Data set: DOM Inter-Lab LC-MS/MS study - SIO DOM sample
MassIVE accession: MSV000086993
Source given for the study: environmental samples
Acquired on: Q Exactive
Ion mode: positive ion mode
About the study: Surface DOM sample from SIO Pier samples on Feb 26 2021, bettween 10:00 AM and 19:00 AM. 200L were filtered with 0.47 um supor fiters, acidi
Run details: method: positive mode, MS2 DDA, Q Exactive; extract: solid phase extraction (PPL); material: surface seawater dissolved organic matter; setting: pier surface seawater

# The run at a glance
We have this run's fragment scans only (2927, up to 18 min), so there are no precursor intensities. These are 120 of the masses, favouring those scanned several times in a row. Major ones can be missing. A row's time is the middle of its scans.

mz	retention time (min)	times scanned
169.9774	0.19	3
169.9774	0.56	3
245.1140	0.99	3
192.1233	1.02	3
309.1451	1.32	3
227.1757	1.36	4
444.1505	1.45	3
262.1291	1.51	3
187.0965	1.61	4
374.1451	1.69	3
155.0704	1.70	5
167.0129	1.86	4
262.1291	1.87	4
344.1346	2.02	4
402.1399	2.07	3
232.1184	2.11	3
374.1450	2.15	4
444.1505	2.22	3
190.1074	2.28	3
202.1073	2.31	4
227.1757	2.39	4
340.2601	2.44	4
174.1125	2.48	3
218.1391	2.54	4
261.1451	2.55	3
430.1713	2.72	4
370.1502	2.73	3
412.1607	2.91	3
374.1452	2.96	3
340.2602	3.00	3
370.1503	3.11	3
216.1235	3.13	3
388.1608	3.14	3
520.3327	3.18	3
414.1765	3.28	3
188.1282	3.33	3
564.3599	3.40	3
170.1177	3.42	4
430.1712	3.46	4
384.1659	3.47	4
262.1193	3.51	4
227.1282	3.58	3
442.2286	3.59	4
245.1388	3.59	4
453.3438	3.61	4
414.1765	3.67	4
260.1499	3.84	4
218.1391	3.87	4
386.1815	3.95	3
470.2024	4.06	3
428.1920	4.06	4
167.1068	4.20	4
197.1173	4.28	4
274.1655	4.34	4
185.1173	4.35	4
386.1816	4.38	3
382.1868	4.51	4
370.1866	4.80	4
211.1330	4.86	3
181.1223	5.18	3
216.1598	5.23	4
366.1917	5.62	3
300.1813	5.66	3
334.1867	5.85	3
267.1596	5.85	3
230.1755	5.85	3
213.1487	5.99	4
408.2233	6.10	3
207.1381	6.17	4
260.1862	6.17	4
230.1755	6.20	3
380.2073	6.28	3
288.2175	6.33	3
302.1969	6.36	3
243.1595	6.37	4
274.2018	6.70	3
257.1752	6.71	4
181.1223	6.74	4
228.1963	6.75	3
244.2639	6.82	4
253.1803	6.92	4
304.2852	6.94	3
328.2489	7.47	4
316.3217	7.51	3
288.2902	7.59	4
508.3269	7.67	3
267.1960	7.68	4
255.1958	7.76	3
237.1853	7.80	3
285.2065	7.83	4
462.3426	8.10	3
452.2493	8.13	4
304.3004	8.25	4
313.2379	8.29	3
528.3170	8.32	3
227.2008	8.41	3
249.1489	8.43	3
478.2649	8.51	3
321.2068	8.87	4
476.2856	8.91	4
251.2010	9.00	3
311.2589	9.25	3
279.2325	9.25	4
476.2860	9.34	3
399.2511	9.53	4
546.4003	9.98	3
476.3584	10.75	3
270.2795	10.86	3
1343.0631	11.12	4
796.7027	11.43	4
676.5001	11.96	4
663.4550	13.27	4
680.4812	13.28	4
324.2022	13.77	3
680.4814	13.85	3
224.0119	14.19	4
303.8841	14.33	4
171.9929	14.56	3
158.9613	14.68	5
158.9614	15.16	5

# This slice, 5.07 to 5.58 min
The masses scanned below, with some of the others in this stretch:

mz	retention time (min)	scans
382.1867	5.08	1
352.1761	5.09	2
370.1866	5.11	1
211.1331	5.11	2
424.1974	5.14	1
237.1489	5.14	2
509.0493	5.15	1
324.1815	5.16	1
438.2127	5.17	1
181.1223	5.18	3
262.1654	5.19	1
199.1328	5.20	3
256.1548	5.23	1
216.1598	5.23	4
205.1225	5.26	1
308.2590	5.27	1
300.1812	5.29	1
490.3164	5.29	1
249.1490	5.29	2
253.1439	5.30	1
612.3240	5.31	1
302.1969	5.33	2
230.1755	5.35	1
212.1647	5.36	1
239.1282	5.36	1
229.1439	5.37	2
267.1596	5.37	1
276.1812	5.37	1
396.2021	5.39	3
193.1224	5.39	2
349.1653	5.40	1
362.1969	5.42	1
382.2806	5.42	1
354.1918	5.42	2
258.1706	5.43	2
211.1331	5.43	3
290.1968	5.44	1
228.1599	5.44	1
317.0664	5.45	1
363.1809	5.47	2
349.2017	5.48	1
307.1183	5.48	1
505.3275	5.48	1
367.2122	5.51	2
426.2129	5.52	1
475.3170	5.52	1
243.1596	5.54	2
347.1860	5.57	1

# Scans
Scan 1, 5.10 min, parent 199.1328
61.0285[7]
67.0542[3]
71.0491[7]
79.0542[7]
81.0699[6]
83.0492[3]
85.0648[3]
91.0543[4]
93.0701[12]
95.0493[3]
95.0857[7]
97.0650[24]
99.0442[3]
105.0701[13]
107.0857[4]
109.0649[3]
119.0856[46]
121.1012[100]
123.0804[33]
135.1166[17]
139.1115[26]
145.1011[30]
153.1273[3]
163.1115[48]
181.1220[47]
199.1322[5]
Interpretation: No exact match. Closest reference: a known compound, CC(C)(O)C1CC=C(CCO)C(O)C1 ([M+H-H2O]+ 183.1380), shifted by +15.9949 (+O). (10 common, 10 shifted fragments) Ion formula C11H19O3+. The formula is firmer than the structure.
Peak formulas, by exact mass:
  61.0285 C2H5O2+
  67.0542 C5H7+
  71.0491 C4H7O+
  79.0542 C6H7+
  81.0699 C6H9+
  83.0492 C5H7O+
  85.0648 C5H9O+
  91.0543 C7H7+
  93.0701 C7H9+
  95.0493 C6H7O+
  95.0857 C7H11+
  97.0650 C6H9O+
  99.0442 C5H7O2+
  105.0701 C8H9+
  107.0857 C8H11+
  109.0649 C7H9O+
  119.0856 C9H11+
  135.1166 C10H15+
  139.1115 C9H15O+
  153.1273 C10H17O+
  163.1115 C11H15O+
  181.1220 C11H17O2+
  199.1322 C11H19O3+ (precursor)

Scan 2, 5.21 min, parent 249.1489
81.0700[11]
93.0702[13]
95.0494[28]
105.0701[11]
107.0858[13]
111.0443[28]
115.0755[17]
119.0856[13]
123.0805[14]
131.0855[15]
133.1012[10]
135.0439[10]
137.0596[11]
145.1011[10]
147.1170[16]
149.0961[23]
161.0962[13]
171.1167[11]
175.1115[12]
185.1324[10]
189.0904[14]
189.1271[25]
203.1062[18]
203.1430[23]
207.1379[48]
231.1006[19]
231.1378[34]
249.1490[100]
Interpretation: Ion formula C15H21O3+; adduct and structure open.
Peak formulas, by exact mass:
  81.0700 C6H9+
  93.0702 C7H9+
  95.0494 C6H7O+
  105.0701 C8H9+
  107.0858 C8H11+
  111.0443 C6H7O2+
  115.0755 C6H11O2+
  119.0856 C9H11+
  131.0855 C10H11+
  133.1012 C10H13+
  135.0439 C8H7O2+
  137.0596 C8H9O2+
  145.1011 C11H13+
  147.1170 C11H15+
  149.0961 C10H13O+
  161.0962 C11H13O+
  171.1167 C13H15+
  175.1115 C12H15O+
  185.1324 C14H17+
  189.0904 C12H13O2+
  189.1271 C13H17O+
  203.1062 C13H15O2+
  203.1430 C14H19O+
  207.1379 C13H19O2+
  231.1378 C15H19O2+
  249.1490 C15H21O3+ (precursor)

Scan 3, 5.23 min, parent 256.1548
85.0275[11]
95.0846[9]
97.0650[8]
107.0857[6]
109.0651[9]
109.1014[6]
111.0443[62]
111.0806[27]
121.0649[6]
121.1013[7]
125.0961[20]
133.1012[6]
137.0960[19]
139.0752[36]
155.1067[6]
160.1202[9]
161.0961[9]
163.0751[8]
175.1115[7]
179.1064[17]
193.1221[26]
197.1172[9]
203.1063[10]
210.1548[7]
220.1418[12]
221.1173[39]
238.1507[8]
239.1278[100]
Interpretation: C13H22NO4+; most likely C13H18O4 as [M+NH4]+. No structure assigned.
Peak formulas, by exact mass:
  97.0650 C6H9O+
  107.0857 C8H11+
  109.0651 C7H9O+
  109.1014 C8H13+
  111.0443 C6H7O2+
  111.0806 C7H11O+
  121.0649 C8H9O+
  125.0961 C8H13O+
  133.1012 C10H13+
  137.0960 C9H13O+
  139.0752 C8H11O2+
  155.1067 C9H15O2+
  161.0961 C11H13O+
  163.0751 C10H11O2+
  175.1115 C12H15O+
  179.1064 C11H15O2+
  193.1221 C12H17O2+
  197.1172 C11H17O3+
  203.1063 C13H15O2+
  221.1173 C13H17O3+
  239.1278 C13H19O4+

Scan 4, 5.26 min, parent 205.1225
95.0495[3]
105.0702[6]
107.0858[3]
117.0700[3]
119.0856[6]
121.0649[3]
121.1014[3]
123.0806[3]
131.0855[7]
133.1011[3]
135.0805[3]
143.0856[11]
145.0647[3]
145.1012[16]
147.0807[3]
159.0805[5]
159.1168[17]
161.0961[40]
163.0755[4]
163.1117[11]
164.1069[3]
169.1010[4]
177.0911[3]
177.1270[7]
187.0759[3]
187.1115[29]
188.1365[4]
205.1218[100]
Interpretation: Ion formula C13H17O2+; adduct and structure open.
Peak formulas, by exact mass:
  95.0495 C6H7O+
  105.0702 C8H9+
  107.0858 C8H11+
  117.0700 C9H9+
  119.0856 C9H11+
  121.0649 C8H9O+
  131.0855 C10H11+
  133.1011 C10H13+
  135.0805 C9H11O+
  143.0856 C11H11+
  145.0647 C10H9O+
  145.1012 C11H13+
  147.0807 C10H11O+
  159.0805 C11H11O+
  159.1168 C12H15+
  161.0961 C11H13O+
  163.0755 C10H11O2+
  163.1117 C11H15O+
  169.1010 C13H13+
  177.0911 C11H13O2+
  177.1270 C12H17O+
  187.1115 C13H15O+
  205.1218 C13H17O2+ (precursor)

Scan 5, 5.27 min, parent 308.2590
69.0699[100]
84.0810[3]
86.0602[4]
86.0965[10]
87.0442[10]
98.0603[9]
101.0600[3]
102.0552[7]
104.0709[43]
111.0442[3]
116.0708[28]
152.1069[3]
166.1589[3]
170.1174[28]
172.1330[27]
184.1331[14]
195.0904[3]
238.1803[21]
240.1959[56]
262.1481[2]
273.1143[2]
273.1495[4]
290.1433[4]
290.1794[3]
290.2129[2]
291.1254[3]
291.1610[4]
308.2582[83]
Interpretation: Ion formula C19H34NO2+; adduct and structure open.
Peak formulas, by exact mass:
  69.0699 C5H9+
  86.0602 C4H8NO+
  86.0965 C5H12N+
  87.0442 C4H7O2+
  98.0603 C5H8NO+
  102.0552 C4H8NO2+
  104.0709 C4H10NO2+
  116.0708 C5H10NO2+
  170.1174 C9H16NO2+
  172.1330 C9H18NO2+
  184.1331 C10H18NO2+
  238.1803 C14H24NO2+
  240.1959 C14H26NO2+
  308.2582 C19H34NO2+ (precursor)

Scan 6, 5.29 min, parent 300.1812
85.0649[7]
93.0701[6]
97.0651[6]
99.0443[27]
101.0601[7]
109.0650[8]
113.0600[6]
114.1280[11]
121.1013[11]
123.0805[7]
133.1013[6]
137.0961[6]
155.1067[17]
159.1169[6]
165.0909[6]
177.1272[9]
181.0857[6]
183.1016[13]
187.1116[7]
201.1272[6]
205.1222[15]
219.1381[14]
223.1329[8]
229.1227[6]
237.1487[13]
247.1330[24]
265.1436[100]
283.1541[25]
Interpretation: Ion formula C15H26NO5+; adduct and structure open.
Peak formulas, by exact mass:
  85.0649 C5H9O+
  93.0701 C7H9+
  97.0651 C6H9O+
  99.0443 C5H7O2+
  101.0601 C5H9O2+
  109.0650 C7H9O+
  113.0600 C6H9O2+
  133.1013 C10H13+
  137.0961 C9H13O+
  155.1067 C9H15O2+
  159.1169 C12H15+
  165.0909 C10H13O2+
  177.1272 C12H17O+
  181.0857 C10H13O3+
  183.1016 C10H15O3+
  187.1116 C13H15O+
  201.1272 C14H17O+
  205.1222 C13H17O2+
  219.1381 C14H19O2+
  223.1329 C13H19O3+
  229.1227 C15H17O2+
  237.1487 C14H21O3+
  247.1330 C15H19O3+
  265.1436 C15H21O4+
  283.1541 C15H23O5+

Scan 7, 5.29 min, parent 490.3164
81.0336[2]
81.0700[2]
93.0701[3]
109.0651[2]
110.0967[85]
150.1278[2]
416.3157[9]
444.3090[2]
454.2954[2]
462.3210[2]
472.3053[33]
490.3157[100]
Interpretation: Ion formula C28H44NO6+; adduct and structure open.
Peak formulas, by exact mass:
  110.0967 C7H12N+
  416.3157 C26H42NO3+
  472.3053 C28H42NO5+
  490.3157 C28H44NO6+ (precursor)

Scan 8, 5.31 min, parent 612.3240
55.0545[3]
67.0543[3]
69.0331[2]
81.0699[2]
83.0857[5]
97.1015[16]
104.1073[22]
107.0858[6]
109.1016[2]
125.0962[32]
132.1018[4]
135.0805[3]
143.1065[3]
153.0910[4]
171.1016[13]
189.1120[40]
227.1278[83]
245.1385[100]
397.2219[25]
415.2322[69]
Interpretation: Best ion formula, uncertain: C27H50NO14+.
Peak formulas, by exact mass:
  83.0857 C6H11+
  97.1015 C7H13+
  107.0858 C8H11+
  125.0962 C8H13O+
  153.0910 C9H13O2+
  171.1016 C9H15O3+
  189.1120 C9H17O4+
  227.1278 C12H19O4+
  245.1385 C12H21O5+
  415.2322 C21H35O8+

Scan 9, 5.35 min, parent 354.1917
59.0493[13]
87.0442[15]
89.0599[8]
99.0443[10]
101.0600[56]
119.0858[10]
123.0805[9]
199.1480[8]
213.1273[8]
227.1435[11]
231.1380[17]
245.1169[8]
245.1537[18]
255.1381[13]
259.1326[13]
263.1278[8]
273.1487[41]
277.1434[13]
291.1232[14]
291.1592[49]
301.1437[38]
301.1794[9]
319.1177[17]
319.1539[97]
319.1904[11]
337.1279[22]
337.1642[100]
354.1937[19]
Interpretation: C18H28NO6+; most likely C18H24O6 as [M+NH4]+. No structure assigned.
Peak formulas, by exact mass:
  59.0493 C3H7O+
  87.0442 C4H7O2+
  89.0599 C4H9O2+
  99.0443 C5H7O2+
  101.0600 C5H9O2+
  119.0858 C9H11+
  199.1480 C15H19+
  213.1273 C15H17O+
  227.1435 C16H19O+
  231.1380 C15H19O2+
  245.1169 C15H17O3+
  245.1537 C16H21O2+
  255.1381 C17H19O2+
  259.1326 C16H19O3+
  263.1278 C15H19O4+
  273.1487 C17H21O3+
  277.1434 C16H21O4+
  291.1232 C16H19O5+
  291.1592 C17H23O4+
  301.1437 C18H21O4+
  319.1539 C18H23O5+
  337.1642 C18H25O6+
  354.1937 C18H28NO6+ (precursor)

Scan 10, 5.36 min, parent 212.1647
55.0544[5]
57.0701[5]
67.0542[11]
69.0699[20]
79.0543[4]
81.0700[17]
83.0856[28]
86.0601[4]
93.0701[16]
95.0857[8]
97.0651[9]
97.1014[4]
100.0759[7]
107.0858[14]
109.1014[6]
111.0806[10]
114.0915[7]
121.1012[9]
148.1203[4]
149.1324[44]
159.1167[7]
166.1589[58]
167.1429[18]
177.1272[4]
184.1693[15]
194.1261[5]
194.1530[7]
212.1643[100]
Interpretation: Level 3: related to the [M+H-H2O]+ ion of Dodecanedioic acid, O=C(O)CCCCCCCCCCC(=O)O, with +HN -O (-0.9840 Da). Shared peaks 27, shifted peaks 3. That gives C12H22NO2+. The link is tentative.
Peak formulas, by exact mass:
  55.0544 C4H7+
  57.0701 C4H9+
  67.0542 C5H7+
  69.0699 C5H9+
  79.0543 C6H7+
  81.0700 C6H9+
  83.0856 C6H11+
  93.0701 C7H9+
  95.0857 C7H11+
  97.0651 C6H9O+
  97.1014 C7H13+
  107.0858 C8H11+
  109.1014 C8H13+
  111.0806 C7H11O+
  114.0915 C6H12NO+
  149.1324 C11H17+
  159.1167 C12H15+
  166.1589 C11H20N+
  167.1429 C11H19O+
  212.1643 C12H22NO2+ (precursor)

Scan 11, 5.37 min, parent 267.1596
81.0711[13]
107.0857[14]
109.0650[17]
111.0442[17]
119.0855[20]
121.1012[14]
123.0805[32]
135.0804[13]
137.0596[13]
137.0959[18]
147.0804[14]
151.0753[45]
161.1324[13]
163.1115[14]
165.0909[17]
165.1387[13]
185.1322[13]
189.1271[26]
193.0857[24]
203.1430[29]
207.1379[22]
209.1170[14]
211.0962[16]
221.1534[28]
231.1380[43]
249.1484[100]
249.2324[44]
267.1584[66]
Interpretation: C15H23O4+; most likely C15H22O4 as [M+H]+. No structure assigned.
Peak formulas, by exact mass:
  107.0857 C8H11+
  109.0650 C7H9O+
  111.0442 C6H7O2+
  119.0855 C9H11+
  135.0804 C9H11O+
  137.0596 C8H9O2+
  137.0959 C9H13O+
  147.0804 C10H11O+
  151.0753 C9H11O2+
  161.1324 C12H17+
  163.1115 C11H15O+
  165.0909 C10H13O2+
  185.1322 C14H17+
  189.1271 C13H17O+
  193.0857 C11H13O3+
  203.1430 C14H19O+
  207.1379 C13H19O2+
  209.1170 C12H17O3+
  211.0962 C11H15O4+
  221.1534 C14H21O2+
  231.1380 C15H19O2+
  249.1484 C15H21O3+
  267.1584 C15H23O4+ (precursor)

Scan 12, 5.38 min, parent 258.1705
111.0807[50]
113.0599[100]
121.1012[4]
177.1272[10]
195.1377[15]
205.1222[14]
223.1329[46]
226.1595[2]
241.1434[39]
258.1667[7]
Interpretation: Ion formula C13H24NO4+; adduct and structure open. Class: Lactones.
Peak formulas, by exact mass:
  111.0807 C7H11O+
  113.0599 C6H9O2+
  177.1272 C12H17O+
  195.1377 C12H19O2+
  205.1222 C13H17O2+
  223.1329 C13H19O3+
  241.1434 C13H21O4+

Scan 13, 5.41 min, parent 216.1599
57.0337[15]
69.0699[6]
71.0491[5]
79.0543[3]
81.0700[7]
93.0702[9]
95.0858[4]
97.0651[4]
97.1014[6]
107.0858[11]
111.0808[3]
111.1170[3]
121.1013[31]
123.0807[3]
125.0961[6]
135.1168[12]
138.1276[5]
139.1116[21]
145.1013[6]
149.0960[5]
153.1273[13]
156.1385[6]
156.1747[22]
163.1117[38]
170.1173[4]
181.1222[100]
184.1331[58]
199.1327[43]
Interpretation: Ion formula C11H22NO3+; adduct and structure open.
Peak formulas, by exact mass:
  57.0337 C3H5O+
  69.0699 C5H9+
  71.0491 C4H7O+
  81.0700 C6H9+
  93.0702 C7H9+
  95.0858 C7H11+
  97.0651 C6H9O+
  97.1014 C7H13+
  107.0858 C8H11+
  125.0961 C8H13O+
  135.1168 C10H15+
  139.1116 C9H15O+
  145.1013 C11H13+
  149.0960 C10H13O+
  153.1273 C10H17O+
  156.1385 C9H18NO+
  163.1117 C11H15O+
  181.1222 C11H17O2+
  184.1331 C10H18NO2+
  199.1327 C11H19O3+

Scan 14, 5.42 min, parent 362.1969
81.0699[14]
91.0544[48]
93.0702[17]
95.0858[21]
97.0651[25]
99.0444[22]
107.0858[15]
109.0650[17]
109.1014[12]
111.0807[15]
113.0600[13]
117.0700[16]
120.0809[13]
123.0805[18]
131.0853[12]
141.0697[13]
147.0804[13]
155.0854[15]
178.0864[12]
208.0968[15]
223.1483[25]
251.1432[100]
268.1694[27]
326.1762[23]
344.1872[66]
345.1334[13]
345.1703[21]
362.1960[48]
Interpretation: Ion formula C20H28NO5+; adduct and structure open.
Peak formulas, by exact mass:
  81.0699 C6H9+
  91.0544 C7H7+
  93.0702 C7H9+
  95.0858 C7H11+
  97.0651 C6H9O+
  99.0444 C5H7O2+
  107.0858 C8H11+
  109.0650 C7H9O+
  109.1014 C8H13+
  111.0807 C7H11O+
  113.0600 C6H9O2+
  117.0700 C9H9+
  120.0809 C8H10N+
  131.0853 C10H11+
  141.0697 C11H9+
  147.0804 C10H11O+
  155.0854 C12H11+
  178.0864 C10H12NO2+
  208.0968 C11H14NO3+
  223.1483 C17H19+
  251.1432 C18H19O+
  268.1694 C18H22NO+
  326.1762 C20H24NO3+
  344.1872 C20H26NO4+
  345.1703 C20H25O5+
  362.1960 C20H28NO5+ (precursor)

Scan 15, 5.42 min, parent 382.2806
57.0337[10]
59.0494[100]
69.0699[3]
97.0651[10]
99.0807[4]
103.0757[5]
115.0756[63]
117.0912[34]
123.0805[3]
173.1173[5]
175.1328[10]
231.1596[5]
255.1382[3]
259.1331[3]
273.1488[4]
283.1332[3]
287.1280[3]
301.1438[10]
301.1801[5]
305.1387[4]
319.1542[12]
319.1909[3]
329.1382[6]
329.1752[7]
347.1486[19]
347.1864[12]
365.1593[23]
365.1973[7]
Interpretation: C18H40NO7+; most likely C18H36O7 as [M+NH4]+. No structure assigned. Class: Organooxygen compounds.
Peak formulas, by exact mass:
  57.0337 C3H5O+
  59.0494 C3H7O+
  97.0651 C6H9O+
  103.0757 C5H11O2+
  115.0756 C6H11O2+
  117.0912 C6H13O2+
  173.1173 C9H17O3+
  175.1328 C9H19O3+

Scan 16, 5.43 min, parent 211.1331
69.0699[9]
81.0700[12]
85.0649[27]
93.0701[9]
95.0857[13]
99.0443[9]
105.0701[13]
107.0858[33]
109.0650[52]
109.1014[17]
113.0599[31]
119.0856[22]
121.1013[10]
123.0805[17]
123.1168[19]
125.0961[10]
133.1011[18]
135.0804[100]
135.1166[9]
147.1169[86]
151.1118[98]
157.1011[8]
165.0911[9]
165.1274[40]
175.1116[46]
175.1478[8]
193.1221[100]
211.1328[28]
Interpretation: Ion formula C12H19O3+; adduct and structure open.
Peak formulas, by exact mass:
  69.0699 C5H9+
  81.0700 C6H9+
  85.0649 C5H9O+
  93.0701 C7H9+
  95.0857 C7H11+
  99.0443 C5H7O2+
  105.0701 C8H9+
  107.0858 C8H11+
  109.0650 C7H9O+
  109.1014 C8H13+
  113.0599 C6H9O2+
  119.0856 C9H11+
  123.1168 C9H15+
  125.0961 C8H13O+
  133.1011 C10H13+
  135.0804 C9H11O+
  135.1166 C10H15+
  147.1169 C11H15+
  151.1118 C10H15O+
  157.1011 C12H13+
  165.0911 C10H13O2+
  165.1274 C11H17O+
  175.1116 C12H15O+
  193.1221 C12H17O2+
  211.1328 C12H19O3+ (precursor)

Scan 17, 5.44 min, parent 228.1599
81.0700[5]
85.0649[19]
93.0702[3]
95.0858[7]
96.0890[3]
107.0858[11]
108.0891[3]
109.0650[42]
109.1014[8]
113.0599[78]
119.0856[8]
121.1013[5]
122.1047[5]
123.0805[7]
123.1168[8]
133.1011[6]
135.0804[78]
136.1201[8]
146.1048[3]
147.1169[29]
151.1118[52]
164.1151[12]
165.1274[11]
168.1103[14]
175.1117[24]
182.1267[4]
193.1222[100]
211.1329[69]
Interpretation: Ion formula C12H22NO3+; adduct and structure open.
Peak formulas, by exact mass:
  81.0700 C6H9+
  85.0649 C5H9O+
  95.0858 C7H11+
  107.0858 C8H11+
  109.0650 C7H9O+
  109.1014 C8H13+
  113.0599 C6H9O2+
  119.0856 C9H11+
  123.1168 C9H15+
  133.1011 C10H13+
  135.0804 C9H11O+
  147.1169 C11H15+
  151.1118 C10H15O+
  165.1274 C11H17O+
  175.1117 C12H15O+
  193.1222 C12H17O2+
  211.1329 C12H19O3+

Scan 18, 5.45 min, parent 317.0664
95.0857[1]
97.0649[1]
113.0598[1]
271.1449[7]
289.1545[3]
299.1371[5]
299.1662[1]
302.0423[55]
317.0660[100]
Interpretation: Ion formula C16H13O7+; adduct and structure open.
Peak formulas, by exact mass:
  302.0423 C15H10O7+•
  317.0660 C16H13O7+ (precursor)

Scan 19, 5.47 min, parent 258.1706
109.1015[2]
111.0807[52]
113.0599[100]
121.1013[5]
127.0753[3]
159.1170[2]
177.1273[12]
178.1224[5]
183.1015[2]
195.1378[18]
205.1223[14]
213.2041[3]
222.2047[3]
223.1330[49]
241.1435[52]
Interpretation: Ion formula C13H24NO4+; adduct and structure open. Class: Lactones.
Peak formulas, by exact mass:
  111.0807 C7H11O+
  113.0599 C6H9O2+
  177.1273 C12H17O+
  178.1224 C11H16NO+
  195.1378 C12H19O2+
  205.1223 C13H17O2+
  223.1330 C13H19O3+
  241.1435 C13H21O4+

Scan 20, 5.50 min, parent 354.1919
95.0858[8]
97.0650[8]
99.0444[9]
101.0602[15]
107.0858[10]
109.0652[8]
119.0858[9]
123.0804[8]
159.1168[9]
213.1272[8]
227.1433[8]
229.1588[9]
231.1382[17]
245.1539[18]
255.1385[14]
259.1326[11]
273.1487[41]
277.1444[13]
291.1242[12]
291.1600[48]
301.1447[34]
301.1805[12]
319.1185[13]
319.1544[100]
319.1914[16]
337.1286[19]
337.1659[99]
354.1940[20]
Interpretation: C18H28NO6+; most likely C18H24O6 as [M+NH4]+. No structure assigned.
Peak formulas, by exact mass:
  95.0858 C7H11+
  97.0650 C6H9O+
  99.0444 C5H7O2+
  101.0602 C5H9O2+
  107.0858 C8H11+
  109.0652 C7H9O+
  119.0858 C9H11+
  159.1168 C12H15+
  213.1272 C15H17O+
  227.1433 C16H19O+
  229.1588 C16H21O+
  231.1382 C15H19O2+
  245.1539 C16H21O2+
  255.1385 C17H19O2+
  259.1326 C16H19O3+
  273.1487 C17H21O3+
  277.1444 C16H21O4+
  291.1242 C16H19O5+
  291.1600 C17H23O4+
  301.1447 C18H21O4+
  319.1544 C18H23O5+
  337.1659 C18H25O6+
  354.1940 C18H28NO6+ (precursor)

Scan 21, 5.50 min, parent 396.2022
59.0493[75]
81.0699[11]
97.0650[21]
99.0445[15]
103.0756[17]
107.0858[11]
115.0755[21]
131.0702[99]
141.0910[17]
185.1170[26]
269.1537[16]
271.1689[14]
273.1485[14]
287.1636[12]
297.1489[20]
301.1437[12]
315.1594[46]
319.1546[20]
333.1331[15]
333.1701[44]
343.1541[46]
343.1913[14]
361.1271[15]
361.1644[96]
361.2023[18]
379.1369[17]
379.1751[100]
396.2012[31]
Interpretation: C20H30NO7+; most likely C20H26O7 as [M+NH4]+. No structure assigned.
Peak formulas, by exact mass:
  59.0493 C3H7O+
  81.0699 C6H9+
  97.0650 C6H9O+
  99.0445 C5H7O2+
  103.0756 C5H11O2+
  107.0858 C8H11+
  115.0755 C6H11O2+
  131.0702 C6H11O3+
  141.0910 C8H13O2+
  185.1170 C10H17O3+
  269.1537 C18H21O2+
  271.1689 C18H23O2+
  273.1485 C17H21O3+
  287.1636 C18H23O3+
  297.1489 C19H21O3+
  301.1437 C18H21O4+
  315.1594 C19H23O4+
  319.1546 C18H23O5+
  333.1331 C18H21O6+
  333.1701 C19H25O5+
  343.1541 C20H23O5+
  361.1644 C20H25O6+
  379.1751 C20H27O7+
  396.2012 C20H30NO7+ (precursor)

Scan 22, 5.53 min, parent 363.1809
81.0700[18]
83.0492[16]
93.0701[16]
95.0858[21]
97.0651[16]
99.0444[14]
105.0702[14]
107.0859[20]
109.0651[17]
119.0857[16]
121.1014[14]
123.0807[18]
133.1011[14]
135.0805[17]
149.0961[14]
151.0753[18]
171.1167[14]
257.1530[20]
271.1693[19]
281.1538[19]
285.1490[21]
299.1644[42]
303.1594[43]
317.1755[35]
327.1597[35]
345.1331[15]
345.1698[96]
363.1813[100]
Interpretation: Ion formula C20H27O6+; adduct and structure open.
Peak formulas, by exact mass:
  81.0700 C6H9+
  83.0492 C5H7O+
  93.0701 C7H9+
  95.0858 C7H11+
  97.0651 C6H9O+
  99.0444 C5H7O2+
  105.0702 C8H9+
  107.0859 C8H11+
  109.0651 C7H9O+
  119.0857 C9H11+
  133.1011 C10H13+
  135.0805 C9H11O+
  149.0961 C10H13O+
  151.0753 C9H11O2+
  171.1167 C13H15+
  257.1530 C17H21O2+
  271.1693 C18H23O2+
  281.1538 C19H21O2+
  285.1490 C18H21O3+
  299.1644 C19H23O3+
  303.1594 C18H23O4+
  317.1755 C19H25O4+
  327.1597 C20H23O4+
  345.1698 C20H25O5+
  363.1813 C20H27O6+ (precursor)

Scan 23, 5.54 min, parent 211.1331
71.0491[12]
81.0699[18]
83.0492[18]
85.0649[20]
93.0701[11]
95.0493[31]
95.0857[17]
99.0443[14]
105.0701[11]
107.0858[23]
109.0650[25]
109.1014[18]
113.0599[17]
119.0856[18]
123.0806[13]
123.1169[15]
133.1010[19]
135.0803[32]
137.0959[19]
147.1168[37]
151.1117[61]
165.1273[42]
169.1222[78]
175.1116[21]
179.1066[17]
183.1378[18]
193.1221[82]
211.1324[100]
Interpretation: C12H19O3+; most likely C12H18O3 as [M+H]+. No structure assigned.
Peak formulas, by exact mass:
  71.0491 C4H7O+
  81.0699 C6H9+
  83.0492 C5H7O+
  85.0649 C5H9O+
  93.0701 C7H9+
  95.0493 C6H7O+
  95.0857 C7H11+
  99.0443 C5H7O2+
  105.0701 C8H9+
  107.0858 C8H11+
  109.0650 C7H9O+
  109.1014 C8H13+
  113.0599 C6H9O2+
  119.0856 C9H11+
  123.1169 C9H15+
  133.1010 C10H13+
  135.0803 C9H11O+
  137.0959 C9H13O+
  147.1168 C11H15+
  151.1117 C10H15O+
  165.1273 C11H17O+
  169.1222 C10H17O2+
  175.1116 C12H15O+
  179.1066 C11H15O2+
  183.1378 C11H19O2+
  193.1221 C12H17O2+
  211.1324 C12H19O3+ (precursor)

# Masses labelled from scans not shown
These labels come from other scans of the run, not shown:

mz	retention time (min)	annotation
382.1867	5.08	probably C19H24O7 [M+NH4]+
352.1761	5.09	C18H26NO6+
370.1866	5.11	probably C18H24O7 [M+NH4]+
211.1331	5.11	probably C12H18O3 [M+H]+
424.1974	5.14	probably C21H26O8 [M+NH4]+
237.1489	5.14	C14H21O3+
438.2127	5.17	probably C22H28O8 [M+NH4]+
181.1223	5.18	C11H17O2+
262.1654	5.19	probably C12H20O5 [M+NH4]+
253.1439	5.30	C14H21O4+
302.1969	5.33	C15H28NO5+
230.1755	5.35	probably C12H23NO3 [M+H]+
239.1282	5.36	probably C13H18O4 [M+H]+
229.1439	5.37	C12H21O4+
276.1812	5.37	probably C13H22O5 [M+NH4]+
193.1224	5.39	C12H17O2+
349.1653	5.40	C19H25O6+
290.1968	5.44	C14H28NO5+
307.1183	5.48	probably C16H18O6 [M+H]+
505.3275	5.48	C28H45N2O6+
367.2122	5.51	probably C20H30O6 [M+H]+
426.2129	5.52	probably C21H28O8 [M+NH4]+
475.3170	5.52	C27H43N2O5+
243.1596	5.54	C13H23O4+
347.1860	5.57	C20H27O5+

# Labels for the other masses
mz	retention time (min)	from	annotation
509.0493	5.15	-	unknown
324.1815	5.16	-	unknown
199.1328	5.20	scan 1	C11H19O3+
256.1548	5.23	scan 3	probably C13H18O4 [M+NH4]+
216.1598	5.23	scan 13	C11H22NO3+
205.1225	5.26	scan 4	C13H17O2+
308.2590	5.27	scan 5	C19H34NO2+
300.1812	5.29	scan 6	C15H26NO5+
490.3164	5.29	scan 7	C28H44NO6+
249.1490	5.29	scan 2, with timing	probably [M+H-H2O]+ of the molecule that gives 267.1596 (C15H22O4)
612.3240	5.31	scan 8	tentatively C27H50NO14+
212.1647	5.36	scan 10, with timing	probably [M+H-H2O]+ of the molecule that gives 230.1755 (C12H23NO3)
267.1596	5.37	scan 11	probably C15H22O4 [M+H]+
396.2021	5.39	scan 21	probably C20H26O7 [M+NH4]+
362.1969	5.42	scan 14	C20H28NO5+
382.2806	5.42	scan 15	probably C18H36O7 [M+NH4]+
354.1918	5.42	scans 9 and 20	probably C18H24O6 [M+NH4]+
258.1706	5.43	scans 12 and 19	C13H24NO4+
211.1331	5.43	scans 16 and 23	probably C12H18O3 [M+H]+
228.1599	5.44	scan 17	C12H22NO3+
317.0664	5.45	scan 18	C16H13O7+
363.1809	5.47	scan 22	C20H27O6+
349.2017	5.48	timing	probably [M+H-H2O]+ of the molecule that gives 367.2122 (C20H30O6)

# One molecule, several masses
- At 5.35 min, 2 masses probably come from one molecule, C12H23NO3: 230.1755 [M+H]+ and 212.1647 [M+H-H2O]+.
- At 5.37 min, 2 masses probably come from one molecule, C15H22O4: 267.1596 [M+H]+ and 249.1490 [M+H-H2O]+.
- At 5.51 min, 2 masses probably come from one molecule, C20H30O6: 367.2122 [M+H]+ and 349.2017 [M+H-H2O]+.